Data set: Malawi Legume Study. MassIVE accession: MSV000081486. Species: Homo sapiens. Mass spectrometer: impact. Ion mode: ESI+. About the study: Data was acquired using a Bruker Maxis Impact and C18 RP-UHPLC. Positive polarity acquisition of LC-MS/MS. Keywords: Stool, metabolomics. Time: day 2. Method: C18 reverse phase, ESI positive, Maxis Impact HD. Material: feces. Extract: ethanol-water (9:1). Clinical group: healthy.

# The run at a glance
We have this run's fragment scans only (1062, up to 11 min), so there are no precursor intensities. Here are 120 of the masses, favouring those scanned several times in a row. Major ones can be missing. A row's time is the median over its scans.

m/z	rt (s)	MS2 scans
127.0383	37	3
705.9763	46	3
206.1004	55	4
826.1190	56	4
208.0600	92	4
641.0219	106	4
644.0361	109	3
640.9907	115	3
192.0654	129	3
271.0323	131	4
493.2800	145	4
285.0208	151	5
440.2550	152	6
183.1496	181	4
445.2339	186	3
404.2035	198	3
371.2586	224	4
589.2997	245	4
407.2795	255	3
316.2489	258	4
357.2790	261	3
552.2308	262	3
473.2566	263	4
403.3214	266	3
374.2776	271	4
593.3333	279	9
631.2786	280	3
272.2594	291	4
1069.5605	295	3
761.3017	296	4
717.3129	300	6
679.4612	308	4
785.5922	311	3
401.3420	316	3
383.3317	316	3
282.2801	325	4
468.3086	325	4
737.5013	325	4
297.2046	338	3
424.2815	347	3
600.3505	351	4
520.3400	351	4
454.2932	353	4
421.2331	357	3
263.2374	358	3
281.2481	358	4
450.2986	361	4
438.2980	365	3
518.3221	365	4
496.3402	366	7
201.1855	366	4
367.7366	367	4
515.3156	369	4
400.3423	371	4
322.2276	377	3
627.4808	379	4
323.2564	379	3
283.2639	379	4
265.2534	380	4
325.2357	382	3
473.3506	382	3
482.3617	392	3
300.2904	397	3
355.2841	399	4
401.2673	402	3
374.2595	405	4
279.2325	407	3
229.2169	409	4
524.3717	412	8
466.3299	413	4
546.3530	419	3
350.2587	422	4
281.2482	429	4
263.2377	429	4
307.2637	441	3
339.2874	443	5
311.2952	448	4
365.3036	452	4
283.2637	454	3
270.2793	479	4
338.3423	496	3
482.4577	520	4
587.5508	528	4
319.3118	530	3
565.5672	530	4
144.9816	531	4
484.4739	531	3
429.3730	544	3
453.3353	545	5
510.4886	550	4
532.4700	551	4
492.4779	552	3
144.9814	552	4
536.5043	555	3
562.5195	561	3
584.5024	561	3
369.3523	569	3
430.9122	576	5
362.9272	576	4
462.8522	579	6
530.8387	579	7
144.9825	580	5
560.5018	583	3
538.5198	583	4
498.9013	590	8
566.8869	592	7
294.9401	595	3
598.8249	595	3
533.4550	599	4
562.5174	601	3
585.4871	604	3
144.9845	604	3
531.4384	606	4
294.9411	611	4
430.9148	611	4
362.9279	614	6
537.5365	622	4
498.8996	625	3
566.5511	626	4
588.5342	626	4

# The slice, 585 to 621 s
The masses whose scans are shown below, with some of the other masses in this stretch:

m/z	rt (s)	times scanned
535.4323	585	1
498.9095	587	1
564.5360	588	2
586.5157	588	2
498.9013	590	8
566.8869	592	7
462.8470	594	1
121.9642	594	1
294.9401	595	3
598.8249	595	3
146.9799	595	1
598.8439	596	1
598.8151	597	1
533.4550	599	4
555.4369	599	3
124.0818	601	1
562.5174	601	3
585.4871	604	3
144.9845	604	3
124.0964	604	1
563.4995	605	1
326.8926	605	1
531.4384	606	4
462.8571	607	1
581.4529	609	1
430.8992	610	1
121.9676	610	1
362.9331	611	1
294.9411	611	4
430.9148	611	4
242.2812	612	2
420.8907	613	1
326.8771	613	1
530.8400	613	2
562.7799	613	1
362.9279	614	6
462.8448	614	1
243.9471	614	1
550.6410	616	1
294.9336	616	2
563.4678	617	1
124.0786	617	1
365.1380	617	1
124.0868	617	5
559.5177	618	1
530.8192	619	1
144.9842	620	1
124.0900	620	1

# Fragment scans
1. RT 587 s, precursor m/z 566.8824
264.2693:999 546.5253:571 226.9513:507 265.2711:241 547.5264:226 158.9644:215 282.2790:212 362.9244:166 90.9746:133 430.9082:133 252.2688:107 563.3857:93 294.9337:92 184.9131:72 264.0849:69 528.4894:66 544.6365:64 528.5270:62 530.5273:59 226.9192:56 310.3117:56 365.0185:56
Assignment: Reads as inorganic or metal-containing ion. A better scan would help confirm this.

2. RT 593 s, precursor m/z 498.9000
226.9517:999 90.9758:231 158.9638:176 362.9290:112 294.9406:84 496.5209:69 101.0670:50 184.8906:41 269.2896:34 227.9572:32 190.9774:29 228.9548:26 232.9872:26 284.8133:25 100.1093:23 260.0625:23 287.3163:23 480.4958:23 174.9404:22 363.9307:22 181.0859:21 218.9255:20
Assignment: Reads as salt cluster ion.

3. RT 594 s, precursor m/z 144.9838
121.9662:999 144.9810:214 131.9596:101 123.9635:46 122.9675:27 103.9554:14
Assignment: Tentative composition C5H2N2NaS+. A better scan would help confirm this. Some main peaks are unassigned, so the spectrum may be mixed.

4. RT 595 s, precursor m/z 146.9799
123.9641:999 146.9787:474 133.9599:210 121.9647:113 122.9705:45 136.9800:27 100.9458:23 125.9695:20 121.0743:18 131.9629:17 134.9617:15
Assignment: Reads as inorganic or metal-containing ion.

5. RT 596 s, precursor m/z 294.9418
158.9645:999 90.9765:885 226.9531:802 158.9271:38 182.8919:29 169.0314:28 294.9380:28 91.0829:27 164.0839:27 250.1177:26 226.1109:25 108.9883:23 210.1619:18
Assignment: Reads as salt cluster ion.

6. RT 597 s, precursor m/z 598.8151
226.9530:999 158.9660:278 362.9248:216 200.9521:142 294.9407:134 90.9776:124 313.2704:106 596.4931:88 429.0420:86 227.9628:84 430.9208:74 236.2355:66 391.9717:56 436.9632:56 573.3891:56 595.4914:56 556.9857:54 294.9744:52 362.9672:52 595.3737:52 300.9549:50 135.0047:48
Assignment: Reads as inorganic or metal-containing ion.

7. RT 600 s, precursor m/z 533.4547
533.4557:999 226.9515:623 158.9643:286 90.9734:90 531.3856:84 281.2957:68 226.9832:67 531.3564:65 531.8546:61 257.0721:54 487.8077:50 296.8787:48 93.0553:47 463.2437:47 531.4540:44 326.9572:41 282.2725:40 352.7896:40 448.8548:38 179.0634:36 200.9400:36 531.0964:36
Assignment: Composition C32H62NaO4+; not identified further. This ion alone may not settle the call.

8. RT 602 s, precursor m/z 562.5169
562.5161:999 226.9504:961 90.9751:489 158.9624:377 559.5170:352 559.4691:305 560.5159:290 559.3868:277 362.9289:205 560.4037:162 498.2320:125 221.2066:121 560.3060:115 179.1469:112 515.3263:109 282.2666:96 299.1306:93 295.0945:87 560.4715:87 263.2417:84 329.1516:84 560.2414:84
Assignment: Tentative composition C36H68NO3+. A better scan would help confirm this. Some main peaks are unassigned, so the spectrum may be mixed.

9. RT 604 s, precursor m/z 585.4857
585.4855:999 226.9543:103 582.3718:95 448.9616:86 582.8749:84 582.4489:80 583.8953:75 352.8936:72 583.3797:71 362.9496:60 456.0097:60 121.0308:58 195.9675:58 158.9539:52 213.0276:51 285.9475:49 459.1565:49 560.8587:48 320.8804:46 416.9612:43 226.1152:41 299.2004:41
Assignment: Composition C36H66NaO4+; not identified further. A better scan would help confirm this.

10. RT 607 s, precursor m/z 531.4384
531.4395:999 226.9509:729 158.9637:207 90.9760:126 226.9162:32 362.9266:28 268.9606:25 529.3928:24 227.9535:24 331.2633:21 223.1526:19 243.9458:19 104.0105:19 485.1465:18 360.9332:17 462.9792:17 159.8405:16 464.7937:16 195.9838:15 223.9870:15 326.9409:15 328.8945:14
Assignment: Tentative composition C32H60NaO4+. This ion alone may not settle the call. Some main peaks are unassigned, so the spectrum may be mixed.

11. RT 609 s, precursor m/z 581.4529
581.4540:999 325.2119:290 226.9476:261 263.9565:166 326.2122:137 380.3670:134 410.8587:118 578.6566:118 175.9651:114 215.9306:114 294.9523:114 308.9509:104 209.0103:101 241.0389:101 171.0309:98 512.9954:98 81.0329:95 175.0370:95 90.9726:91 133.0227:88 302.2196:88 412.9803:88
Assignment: Tentative composition C36H62NaO4+. A better scan would help confirm this.

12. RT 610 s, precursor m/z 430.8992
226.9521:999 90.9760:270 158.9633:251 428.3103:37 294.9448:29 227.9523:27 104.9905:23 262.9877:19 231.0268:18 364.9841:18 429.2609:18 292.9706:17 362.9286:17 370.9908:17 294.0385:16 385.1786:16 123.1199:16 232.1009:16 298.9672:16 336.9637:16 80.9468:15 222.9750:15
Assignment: Reads as inorganic or metal-containing ion.

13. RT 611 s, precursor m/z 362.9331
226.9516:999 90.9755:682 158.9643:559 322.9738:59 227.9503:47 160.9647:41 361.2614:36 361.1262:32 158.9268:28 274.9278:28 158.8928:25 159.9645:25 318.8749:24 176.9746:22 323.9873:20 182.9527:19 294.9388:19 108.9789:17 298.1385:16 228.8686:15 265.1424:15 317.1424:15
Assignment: Likely salt cluster ion: C2H9O10SNa6+.

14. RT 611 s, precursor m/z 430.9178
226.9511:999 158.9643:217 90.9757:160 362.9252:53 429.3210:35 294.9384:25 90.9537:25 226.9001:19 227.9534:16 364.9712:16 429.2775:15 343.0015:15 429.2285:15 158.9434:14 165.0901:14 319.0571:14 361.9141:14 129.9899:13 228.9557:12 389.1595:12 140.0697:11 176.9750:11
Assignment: Reads as salt cluster ion.

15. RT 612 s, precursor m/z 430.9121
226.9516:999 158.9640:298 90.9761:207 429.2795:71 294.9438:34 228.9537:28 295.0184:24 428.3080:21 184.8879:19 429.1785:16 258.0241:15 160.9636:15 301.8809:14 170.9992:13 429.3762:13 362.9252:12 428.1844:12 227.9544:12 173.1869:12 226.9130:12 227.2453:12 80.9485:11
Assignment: Reads as salt cluster ion.

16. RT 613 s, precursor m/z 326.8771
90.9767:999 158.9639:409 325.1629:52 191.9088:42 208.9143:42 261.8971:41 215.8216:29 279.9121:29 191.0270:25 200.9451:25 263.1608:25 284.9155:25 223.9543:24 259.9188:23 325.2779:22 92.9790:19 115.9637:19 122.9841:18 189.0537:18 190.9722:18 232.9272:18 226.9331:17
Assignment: Likely salt cluster ion: C2H6O6Cl2Na4K+.

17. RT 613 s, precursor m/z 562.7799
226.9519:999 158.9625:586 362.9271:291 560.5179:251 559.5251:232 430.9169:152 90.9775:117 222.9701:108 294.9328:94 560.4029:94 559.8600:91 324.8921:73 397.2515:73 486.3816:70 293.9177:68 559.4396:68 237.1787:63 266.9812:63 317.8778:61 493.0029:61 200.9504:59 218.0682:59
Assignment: Reads as inorganic or metal-containing ion.

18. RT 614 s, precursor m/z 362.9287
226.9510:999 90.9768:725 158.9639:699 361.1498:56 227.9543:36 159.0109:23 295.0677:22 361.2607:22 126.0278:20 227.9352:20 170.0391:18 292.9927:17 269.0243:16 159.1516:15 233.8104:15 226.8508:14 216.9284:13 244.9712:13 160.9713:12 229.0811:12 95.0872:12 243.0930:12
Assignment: Reads as salt cluster ion.

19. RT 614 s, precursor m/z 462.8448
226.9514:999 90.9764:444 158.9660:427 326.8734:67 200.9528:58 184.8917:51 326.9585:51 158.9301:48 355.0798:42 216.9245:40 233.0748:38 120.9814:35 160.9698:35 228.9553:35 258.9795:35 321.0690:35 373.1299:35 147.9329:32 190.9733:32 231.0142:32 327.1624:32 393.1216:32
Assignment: Reads as inorganic or metal-containing ion.

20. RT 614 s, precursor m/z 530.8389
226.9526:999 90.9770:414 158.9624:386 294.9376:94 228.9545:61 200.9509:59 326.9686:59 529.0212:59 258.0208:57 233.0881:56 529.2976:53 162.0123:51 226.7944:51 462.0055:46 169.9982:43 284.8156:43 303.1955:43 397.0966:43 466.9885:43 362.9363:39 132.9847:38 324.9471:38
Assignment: Reads as inorganic or metal-containing ion.

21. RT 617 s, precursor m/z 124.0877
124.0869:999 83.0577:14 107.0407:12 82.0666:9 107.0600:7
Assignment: Tentative composition C6H10N3+.

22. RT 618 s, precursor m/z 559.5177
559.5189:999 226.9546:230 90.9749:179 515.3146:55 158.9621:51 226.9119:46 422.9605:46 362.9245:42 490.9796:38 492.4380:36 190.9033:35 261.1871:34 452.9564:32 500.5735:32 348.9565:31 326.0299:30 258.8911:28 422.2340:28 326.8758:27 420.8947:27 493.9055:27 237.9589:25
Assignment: Reads as inorganic or metal-containing ion.

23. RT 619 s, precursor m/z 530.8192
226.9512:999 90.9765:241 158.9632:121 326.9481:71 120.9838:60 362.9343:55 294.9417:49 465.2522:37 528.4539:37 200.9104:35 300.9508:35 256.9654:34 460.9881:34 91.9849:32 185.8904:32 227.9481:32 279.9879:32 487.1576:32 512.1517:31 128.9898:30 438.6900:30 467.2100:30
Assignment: Reads as inorganic or metal-containing ion.

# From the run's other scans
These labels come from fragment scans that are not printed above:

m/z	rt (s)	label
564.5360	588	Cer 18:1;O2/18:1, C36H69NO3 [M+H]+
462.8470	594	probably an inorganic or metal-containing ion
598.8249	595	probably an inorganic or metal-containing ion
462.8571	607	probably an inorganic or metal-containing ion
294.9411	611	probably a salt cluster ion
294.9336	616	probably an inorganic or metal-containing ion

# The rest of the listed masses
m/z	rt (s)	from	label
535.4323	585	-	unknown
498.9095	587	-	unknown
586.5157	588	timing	probably [M+Na]+ of the molecule that gives 564.5360 (Cer 18:1;O2/18:1)
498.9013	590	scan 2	probably a salt cluster ion
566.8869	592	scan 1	probably an inorganic or metal-containing ion
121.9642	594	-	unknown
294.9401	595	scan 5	probably a salt cluster ion
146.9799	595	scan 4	probably an inorganic or metal-containing ion
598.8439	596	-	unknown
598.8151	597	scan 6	probably an inorganic or metal-containing ion
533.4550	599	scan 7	probably C32H62NaO4+
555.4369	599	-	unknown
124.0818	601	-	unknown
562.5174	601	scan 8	tentatively C36H68NO3+ (the spectrum may be mixed)
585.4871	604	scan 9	probably C36H66NaO4+
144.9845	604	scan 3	tentatively C5H2N2NaS+ (the spectrum may be mixed)
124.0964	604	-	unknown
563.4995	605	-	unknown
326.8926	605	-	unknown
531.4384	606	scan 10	tentatively C32H60NaO4+ (the spectrum may be mixed)
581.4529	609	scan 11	tentatively C36H62NaO4+
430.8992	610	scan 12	probably an inorganic or metal-containing ion
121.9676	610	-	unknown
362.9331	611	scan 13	probably a salt cluster ion
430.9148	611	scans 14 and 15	probably a salt cluster ion
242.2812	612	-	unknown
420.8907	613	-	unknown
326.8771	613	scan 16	probably a salt cluster ion
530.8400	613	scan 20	probably an inorganic or metal-containing ion
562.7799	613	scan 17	probably an inorganic or metal-containing ion
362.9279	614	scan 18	probably a salt cluster ion
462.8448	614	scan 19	probably an inorganic or metal-containing ion
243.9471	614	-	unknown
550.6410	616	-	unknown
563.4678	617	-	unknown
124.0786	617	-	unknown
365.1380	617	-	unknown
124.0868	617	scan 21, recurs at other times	tentatively C6H10N3+ (perhaps background, or a peak's tail)
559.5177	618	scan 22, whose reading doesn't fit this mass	unknown
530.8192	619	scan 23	probably an inorganic or metal-containing ion
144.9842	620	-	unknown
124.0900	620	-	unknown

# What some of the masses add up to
- At 588 s, 2 masses probably come from one molecule, Cer 18:1;O2/18:1 (C36H69NO3): 564.5360 [M+H]+ and 586.5157 [M+Na]+.